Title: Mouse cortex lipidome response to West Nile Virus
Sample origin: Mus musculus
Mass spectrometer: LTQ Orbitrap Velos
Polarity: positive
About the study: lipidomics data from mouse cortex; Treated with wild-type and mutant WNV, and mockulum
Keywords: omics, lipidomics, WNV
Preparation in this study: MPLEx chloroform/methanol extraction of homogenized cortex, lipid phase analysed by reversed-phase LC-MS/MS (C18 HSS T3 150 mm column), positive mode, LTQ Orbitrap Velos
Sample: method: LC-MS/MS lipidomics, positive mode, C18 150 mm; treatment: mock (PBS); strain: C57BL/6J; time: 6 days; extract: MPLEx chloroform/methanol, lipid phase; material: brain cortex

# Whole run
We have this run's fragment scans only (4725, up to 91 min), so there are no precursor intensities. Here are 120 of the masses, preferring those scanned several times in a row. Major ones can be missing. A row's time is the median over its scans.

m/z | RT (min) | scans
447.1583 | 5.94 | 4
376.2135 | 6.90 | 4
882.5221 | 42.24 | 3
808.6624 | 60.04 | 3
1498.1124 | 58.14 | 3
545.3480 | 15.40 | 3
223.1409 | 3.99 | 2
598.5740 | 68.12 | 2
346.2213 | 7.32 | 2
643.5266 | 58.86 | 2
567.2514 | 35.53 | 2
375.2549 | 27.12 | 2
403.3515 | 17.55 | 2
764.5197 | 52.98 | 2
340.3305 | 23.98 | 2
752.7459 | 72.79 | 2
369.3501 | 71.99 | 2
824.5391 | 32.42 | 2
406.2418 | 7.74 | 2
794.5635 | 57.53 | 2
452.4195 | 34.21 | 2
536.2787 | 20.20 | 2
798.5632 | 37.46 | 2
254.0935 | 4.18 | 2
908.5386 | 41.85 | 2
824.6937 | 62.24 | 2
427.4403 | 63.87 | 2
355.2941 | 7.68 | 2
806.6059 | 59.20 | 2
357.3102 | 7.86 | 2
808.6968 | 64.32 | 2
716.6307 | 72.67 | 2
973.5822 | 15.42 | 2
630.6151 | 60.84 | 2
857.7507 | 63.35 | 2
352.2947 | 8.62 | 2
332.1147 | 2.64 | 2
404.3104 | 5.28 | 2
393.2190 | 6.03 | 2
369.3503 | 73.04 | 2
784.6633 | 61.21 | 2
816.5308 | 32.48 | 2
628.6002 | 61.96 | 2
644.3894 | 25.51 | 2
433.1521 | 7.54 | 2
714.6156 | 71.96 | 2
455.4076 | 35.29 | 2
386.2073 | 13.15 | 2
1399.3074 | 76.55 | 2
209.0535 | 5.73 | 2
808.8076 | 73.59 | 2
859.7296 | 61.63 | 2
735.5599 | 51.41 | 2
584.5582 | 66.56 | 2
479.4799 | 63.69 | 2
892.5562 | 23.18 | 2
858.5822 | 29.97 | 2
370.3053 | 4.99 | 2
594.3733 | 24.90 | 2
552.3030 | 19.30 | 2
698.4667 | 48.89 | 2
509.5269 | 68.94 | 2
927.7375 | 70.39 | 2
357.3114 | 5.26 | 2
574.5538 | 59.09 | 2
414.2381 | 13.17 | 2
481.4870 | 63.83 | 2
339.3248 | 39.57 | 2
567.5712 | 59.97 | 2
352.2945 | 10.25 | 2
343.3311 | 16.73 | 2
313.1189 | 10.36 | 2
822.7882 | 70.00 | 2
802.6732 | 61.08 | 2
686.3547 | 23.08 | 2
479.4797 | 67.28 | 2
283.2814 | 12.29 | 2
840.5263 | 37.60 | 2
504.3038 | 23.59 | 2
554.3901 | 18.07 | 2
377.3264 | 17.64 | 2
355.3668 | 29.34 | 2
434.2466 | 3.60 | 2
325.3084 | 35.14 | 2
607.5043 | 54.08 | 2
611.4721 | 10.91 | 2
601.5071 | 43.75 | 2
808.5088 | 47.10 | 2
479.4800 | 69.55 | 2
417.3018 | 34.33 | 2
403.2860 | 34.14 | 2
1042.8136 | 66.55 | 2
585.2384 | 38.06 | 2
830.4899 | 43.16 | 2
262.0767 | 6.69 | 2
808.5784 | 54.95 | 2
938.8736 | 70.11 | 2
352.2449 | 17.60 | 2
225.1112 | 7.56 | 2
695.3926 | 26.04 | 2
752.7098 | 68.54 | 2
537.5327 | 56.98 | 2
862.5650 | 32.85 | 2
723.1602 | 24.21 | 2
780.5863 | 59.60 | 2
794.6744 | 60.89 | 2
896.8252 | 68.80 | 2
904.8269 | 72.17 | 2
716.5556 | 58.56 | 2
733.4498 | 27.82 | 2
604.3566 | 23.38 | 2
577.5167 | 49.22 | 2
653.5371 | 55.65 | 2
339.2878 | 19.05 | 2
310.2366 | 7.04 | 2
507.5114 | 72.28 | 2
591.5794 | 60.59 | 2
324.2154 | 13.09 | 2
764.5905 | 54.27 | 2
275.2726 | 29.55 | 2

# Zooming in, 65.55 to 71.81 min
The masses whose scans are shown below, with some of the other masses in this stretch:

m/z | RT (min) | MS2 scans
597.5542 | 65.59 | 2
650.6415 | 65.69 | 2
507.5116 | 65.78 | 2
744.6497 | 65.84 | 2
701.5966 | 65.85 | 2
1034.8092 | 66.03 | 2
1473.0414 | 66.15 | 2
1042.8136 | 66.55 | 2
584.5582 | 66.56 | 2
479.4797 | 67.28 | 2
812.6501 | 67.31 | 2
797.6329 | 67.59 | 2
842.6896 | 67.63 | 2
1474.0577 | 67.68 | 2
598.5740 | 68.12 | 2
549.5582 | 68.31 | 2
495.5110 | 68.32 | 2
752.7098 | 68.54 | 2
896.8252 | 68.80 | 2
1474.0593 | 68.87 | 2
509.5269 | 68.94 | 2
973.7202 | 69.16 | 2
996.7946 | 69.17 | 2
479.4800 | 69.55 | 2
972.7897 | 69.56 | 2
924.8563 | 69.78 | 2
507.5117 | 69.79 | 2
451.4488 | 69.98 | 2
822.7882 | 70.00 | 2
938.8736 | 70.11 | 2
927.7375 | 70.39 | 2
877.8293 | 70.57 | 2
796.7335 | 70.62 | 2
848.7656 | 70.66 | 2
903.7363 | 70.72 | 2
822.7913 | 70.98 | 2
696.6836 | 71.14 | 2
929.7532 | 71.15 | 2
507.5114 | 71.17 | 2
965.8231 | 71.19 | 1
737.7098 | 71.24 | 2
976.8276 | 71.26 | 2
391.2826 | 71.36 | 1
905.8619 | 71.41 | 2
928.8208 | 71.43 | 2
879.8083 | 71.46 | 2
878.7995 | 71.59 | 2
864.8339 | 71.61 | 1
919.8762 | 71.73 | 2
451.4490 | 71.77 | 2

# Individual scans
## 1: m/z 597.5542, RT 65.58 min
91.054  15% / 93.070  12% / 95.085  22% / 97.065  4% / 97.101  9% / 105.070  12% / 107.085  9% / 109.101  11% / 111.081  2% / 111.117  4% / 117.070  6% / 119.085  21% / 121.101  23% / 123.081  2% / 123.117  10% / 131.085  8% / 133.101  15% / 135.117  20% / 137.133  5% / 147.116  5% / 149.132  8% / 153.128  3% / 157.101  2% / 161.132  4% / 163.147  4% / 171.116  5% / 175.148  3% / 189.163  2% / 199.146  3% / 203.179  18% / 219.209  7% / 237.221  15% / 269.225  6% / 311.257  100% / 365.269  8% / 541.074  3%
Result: Fragments with one fitting formula: 149.132 C11H17+, 147.116 C11H15+, 135.117 C10H15+, 133.101 C10H13+, 131.085 C10H11+, 123.117 C9H15+, 121.101 C9H13+, 119.085 C9H11+, 117.070 C9H9+, 109.101 C8H13+, 107.085 C8H11+, 105.070 C8H9+, 97.101 C7H13+, 95.085 C7H11+, 93.070 C7H9+, 91.054 C7H7+.

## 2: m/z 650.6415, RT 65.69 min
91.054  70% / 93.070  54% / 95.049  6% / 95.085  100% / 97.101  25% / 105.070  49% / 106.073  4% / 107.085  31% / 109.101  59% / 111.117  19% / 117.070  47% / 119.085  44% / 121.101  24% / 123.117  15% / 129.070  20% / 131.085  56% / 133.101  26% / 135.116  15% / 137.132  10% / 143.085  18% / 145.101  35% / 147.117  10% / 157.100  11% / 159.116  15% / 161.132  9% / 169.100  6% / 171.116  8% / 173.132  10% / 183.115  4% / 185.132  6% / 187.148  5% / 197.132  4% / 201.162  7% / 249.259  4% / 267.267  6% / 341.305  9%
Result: Ion formula probably C42H84NO3+. This ion alone may not settle the call. Confidence 0.68.
Fragment ions:
  m/z 91.054 C7H7+
  m/z 93.070 C7H9+
  m/z 95.049 C6H7O+
  m/z 95.085 C7H11+
  m/z 97.101 C7H13+
  m/z 105.070 C8H9+
  m/z 107.085 C8H11+
  m/z 109.101 C8H13+
  m/z 111.117 C8H15+
  m/z 117.070 C9H9+
  m/z 119.085 C9H11+
  m/z 121.101 C9H13+
  m/z 123.117 C9H15+
  m/z 129.070 C10H9+
  m/z 131.085 C10H11+
  m/z 133.101 C10H13+
  m/z 135.116 C10H15+
  m/z 137.132 C10H17+
  m/z 143.085 C11H11+
  m/z 145.101 C11H13+
  m/z 147.117 C11H15+
  m/z 157.100 C12H13+
  m/z 159.116 C12H15+
  m/z 161.132 C12H17+
  m/z 171.116 C13H15+
  m/z 173.132 C13H17+
  m/z 185.132 C14H17+
  m/z 187.148 C14H19+
  m/z 267.267 C18H35O+
  m/z 341.305 C21H41O3+

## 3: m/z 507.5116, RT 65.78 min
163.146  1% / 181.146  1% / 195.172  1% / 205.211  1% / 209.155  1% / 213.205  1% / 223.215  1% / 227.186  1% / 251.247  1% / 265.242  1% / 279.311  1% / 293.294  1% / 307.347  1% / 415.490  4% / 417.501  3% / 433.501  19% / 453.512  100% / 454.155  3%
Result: Ion formula probably C34H67O2+. A better scan would help confirm this. Much of the strong signal is not assigned to this ion.

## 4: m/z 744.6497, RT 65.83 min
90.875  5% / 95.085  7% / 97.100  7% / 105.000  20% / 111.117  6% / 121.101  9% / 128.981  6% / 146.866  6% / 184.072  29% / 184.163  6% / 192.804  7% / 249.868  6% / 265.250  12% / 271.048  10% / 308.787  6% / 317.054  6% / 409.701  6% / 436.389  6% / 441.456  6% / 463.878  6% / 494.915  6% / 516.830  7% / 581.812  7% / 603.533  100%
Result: Fragments with one fitting formula: 121.101 C9H13+, 111.117 C8H15+, 97.100 C7H13+, 95.085 C7H11+. Tentative formulas, best first: C47H86NO5+, score 0.11.

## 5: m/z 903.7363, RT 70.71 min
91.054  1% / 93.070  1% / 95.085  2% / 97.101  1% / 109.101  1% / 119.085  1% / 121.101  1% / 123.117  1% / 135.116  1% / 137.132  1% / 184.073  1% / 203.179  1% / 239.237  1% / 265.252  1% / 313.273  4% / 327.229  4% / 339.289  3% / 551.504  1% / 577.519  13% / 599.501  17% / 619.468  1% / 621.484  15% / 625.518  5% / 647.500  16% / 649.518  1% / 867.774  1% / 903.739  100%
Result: Likely formula C57H100O6 ([M+Na]+, ion C57H100NaO6+). Confidence 0.94.
Fragment ions:
  m/z 91.054 C7H7+
  m/z 95.085 C7H11+
  m/z 97.101 C7H13+
  m/z 109.101 C8H13+
  m/z 119.085 C9H11+
  m/z 121.101 C9H13+
  m/z 203.179 C15H23+
  m/z 239.237 C16H31O+
  m/z 265.252 C18H33O+
  m/z 313.273 C19H37O3+
  m/z 327.229 C20H32NaO2+
  m/z 339.289 C21H39O3+
  m/z 577.519 C37H69O4+
  m/z 619.468 C39H64NaO4+
  m/z 647.500 C41H68NaO4+
  m/z 903.739 C57H100NaO6+ precursor

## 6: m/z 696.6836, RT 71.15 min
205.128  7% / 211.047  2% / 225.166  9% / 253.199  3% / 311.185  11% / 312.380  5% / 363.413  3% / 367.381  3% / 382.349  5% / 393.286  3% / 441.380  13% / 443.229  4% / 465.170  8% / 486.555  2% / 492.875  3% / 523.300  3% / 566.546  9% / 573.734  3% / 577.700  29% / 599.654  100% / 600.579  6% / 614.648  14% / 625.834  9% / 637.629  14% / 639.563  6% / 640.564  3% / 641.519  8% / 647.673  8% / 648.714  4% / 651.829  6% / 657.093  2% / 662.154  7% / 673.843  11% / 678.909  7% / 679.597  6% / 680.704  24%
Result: Likely inorganic or metal-containing ion. Confidence 0.65.

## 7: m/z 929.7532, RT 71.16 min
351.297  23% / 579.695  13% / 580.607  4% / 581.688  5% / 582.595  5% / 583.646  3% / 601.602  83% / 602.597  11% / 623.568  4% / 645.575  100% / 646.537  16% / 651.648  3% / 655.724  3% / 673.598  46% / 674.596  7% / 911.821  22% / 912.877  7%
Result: The ion is C59H102NaO6+. A better scan would help confirm this.

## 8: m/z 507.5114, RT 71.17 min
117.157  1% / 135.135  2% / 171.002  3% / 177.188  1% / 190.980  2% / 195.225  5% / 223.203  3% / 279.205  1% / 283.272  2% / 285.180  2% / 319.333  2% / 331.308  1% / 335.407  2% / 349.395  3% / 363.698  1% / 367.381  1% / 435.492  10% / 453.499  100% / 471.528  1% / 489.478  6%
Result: Ion formula probably C34H67O2+. A better scan would help confirm this.

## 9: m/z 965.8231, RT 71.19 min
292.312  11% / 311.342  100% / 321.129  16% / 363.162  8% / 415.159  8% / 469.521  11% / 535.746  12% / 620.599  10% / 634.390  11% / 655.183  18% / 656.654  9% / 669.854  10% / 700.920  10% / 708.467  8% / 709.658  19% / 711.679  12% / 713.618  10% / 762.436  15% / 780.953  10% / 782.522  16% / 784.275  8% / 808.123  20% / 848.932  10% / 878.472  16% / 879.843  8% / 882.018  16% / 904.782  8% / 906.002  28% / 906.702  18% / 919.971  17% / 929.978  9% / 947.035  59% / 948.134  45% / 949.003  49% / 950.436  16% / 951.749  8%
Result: Ion formula probably C61H109N2O6+. This ion alone may not settle the call.

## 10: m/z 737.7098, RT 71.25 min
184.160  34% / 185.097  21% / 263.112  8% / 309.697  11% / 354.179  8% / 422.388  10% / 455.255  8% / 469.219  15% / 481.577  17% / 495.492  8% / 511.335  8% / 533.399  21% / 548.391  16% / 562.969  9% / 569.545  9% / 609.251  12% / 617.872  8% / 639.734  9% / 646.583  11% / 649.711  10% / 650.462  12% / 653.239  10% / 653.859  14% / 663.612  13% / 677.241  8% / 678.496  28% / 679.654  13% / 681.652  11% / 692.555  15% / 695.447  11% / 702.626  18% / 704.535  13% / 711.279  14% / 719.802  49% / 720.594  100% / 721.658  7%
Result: Ion formula probably C46H93N2O4+. This ion alone may not settle the call.

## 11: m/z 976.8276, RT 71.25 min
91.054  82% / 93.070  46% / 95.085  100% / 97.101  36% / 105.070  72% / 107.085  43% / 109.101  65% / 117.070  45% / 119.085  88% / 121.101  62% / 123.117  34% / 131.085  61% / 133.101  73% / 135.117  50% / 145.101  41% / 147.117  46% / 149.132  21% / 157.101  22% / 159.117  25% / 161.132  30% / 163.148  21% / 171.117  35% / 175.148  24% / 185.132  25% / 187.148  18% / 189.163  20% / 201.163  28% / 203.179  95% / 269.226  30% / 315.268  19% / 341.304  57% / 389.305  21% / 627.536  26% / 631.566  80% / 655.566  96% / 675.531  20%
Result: The ion is C63H110NO6+. Confidence 1.00.
Fragment ions:
  m/z 91.054 C7H7+
  m/z 93.070 C7H9+
  m/z 95.085 C7H11+
  m/z 97.101 C7H13+
  m/z 105.070 C8H9+
  m/z 107.085 C8H11+
  m/z 109.101 C8H13+
  m/z 117.070 C9H9+
  m/z 119.085 C9H11+
  m/z 121.101 C9H13+
  m/z 123.117 C9H15+
  m/z 131.085 C10H11+
  m/z 133.101 C10H13+
  m/z 135.117 C10H15+
  m/z 145.101 C11H13+
  m/z 147.117 C11H15+
  m/z 149.132 C11H17+
  m/z 157.101 C12H13+
  m/z 159.117 C12H15+
  m/z 161.132 C12H17+
  m/z 163.148 C12H19+
  m/z 171.117 C13H15+
  m/z 175.148 C13H19+
  m/z 185.132 C14H17+
  m/z 187.148 C14H19+
  m/z 189.163 C14H21+
  m/z 201.163 C15H21+
  m/z 203.179 C15H23+
  m/z 269.226 C20H29+
  m/z 315.268 C22H35O+
  m/z 341.304 C21H41O3+
  m/z 389.305 C25H41O3+
  m/z 631.566 C41H75O4+
  m/z 655.566 C43H75O4+
  m/z 675.531 C45H71O4+

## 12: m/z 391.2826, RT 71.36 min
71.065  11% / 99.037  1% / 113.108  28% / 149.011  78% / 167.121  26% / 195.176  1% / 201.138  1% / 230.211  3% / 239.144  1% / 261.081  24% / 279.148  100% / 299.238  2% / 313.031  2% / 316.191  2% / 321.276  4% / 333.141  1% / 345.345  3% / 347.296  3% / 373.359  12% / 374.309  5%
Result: Ion formula probably C24H39O4+. A better scan would help confirm this. Much of the strong signal is not assigned to this ion.

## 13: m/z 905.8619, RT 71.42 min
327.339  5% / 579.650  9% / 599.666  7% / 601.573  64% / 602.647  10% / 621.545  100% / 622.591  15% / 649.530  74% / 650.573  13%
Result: Ion formula probably C57H113N2O5+. This ion alone may not settle the call. Confidence 0.60.
Fragment ions:
  m/z 621.545 C39H73O5+
  m/z 650.573 C40H76NO5+

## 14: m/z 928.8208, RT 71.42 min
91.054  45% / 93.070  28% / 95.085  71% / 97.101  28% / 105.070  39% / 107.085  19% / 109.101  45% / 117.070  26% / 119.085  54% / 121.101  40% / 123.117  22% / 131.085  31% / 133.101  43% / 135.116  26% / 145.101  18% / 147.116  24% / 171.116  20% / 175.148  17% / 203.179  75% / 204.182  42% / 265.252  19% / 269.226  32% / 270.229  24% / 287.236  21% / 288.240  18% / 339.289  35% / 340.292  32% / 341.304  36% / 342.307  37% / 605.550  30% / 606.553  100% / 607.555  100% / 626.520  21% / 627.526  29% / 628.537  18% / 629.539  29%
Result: Ion formula probably C59H108NO6+. What was isolated is the M+2 isotope of that ion. Confidence 0.58.

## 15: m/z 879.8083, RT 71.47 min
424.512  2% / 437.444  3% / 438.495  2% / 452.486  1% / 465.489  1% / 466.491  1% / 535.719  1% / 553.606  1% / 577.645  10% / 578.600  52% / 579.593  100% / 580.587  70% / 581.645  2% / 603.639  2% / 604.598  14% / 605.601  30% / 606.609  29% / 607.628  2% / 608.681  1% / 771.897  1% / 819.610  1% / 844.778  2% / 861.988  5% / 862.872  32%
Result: Ion formula probably C54H107N2O6+. A better scan would help confirm this. Confidence 0.75.

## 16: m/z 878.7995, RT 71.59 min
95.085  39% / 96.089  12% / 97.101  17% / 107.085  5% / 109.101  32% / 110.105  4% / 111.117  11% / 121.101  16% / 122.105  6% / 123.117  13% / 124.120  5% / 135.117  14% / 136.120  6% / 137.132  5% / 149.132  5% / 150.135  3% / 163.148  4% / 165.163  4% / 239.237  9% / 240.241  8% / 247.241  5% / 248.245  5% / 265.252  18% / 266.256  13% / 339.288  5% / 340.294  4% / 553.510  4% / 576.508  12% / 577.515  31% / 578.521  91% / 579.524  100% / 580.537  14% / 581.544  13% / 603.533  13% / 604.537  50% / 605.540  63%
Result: Fragments with one fitting formula: 149.132 C11H17+, 137.132 C10H17+, 135.117 C10H15+, 123.117 C9H15+, 121.101 C9H13+, 111.117 C8H15+, 109.101 C8H13+, 107.085 C8H11+, 97.101 C7H13+, 95.085 C7H11+.

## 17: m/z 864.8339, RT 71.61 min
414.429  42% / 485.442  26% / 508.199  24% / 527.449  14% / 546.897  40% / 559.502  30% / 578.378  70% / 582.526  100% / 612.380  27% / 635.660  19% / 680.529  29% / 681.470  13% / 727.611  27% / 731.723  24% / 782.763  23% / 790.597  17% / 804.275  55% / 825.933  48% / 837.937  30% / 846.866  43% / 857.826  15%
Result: Ion formula probably C55H110NO5+. A better scan would help confirm this.

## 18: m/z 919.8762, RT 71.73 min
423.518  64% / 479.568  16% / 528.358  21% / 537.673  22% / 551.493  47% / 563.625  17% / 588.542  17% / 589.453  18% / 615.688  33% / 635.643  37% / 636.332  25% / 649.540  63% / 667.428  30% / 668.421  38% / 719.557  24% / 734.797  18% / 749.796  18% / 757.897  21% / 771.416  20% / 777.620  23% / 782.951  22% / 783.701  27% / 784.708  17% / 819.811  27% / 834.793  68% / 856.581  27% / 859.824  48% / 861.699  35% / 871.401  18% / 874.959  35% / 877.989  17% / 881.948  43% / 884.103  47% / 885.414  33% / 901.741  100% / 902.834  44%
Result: Ion formula probably C58H115N2O5+. A better scan would help confirm this.

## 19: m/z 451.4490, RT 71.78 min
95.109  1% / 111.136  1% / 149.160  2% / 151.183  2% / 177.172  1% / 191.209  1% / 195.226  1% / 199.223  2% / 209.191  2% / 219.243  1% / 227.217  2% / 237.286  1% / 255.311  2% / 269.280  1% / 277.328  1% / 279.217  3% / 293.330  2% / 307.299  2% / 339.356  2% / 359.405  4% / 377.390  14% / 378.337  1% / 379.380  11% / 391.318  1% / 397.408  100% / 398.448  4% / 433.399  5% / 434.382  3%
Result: Ion formula probably C30H59O2+. A better scan would help confirm this.

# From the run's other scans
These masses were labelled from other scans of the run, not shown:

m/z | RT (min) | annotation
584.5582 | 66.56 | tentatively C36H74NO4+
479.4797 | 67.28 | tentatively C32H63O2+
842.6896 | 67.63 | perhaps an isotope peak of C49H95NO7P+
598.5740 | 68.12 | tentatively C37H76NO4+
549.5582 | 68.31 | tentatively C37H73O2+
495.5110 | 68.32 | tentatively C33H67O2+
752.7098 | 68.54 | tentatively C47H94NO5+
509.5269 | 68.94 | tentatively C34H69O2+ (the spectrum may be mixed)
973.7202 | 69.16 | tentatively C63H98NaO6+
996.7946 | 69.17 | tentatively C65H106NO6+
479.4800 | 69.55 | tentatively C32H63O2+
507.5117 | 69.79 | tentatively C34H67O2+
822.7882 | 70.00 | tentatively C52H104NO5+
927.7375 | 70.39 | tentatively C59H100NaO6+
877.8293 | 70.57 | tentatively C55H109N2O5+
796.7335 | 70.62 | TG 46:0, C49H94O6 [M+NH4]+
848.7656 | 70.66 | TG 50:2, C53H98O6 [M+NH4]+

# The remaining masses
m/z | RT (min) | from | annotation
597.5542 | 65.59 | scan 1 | unknown
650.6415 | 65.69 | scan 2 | tentatively C42H84NO3+
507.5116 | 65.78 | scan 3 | tentatively C34H67O2+ (the spectrum may be mixed)
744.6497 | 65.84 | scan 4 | unknown
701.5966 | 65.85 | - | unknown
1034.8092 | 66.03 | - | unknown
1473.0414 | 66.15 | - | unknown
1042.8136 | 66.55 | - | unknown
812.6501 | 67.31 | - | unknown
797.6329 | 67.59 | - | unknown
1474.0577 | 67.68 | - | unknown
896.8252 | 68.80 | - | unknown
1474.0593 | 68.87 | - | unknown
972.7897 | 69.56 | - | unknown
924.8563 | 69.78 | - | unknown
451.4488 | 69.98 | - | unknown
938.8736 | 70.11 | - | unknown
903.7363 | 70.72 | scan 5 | probably C57H100O6 [M+Na]+
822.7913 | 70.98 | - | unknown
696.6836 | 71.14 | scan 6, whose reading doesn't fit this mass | unknown
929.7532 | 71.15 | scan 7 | probably C59H102NaO6+
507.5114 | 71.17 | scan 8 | tentatively C34H67O2+
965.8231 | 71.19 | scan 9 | tentatively C61H109N2O6+
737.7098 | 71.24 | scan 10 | tentatively C46H93N2O4+
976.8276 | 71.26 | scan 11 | C63H110NO6+
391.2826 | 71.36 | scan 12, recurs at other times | tentatively C24H39O4+ (the spectrum may be mixed) (perhaps background, or a peak's tail)
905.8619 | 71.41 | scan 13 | tentatively C57H113N2O5+
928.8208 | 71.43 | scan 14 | perhaps an isotope peak of C59H108NO6+
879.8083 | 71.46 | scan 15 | tentatively C54H107N2O6+
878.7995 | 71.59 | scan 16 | unknown
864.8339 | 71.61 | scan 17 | tentatively C55H110NO5+
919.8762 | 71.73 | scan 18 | tentatively C58H115N2O5+
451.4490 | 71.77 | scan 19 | tentatively C30H59O2+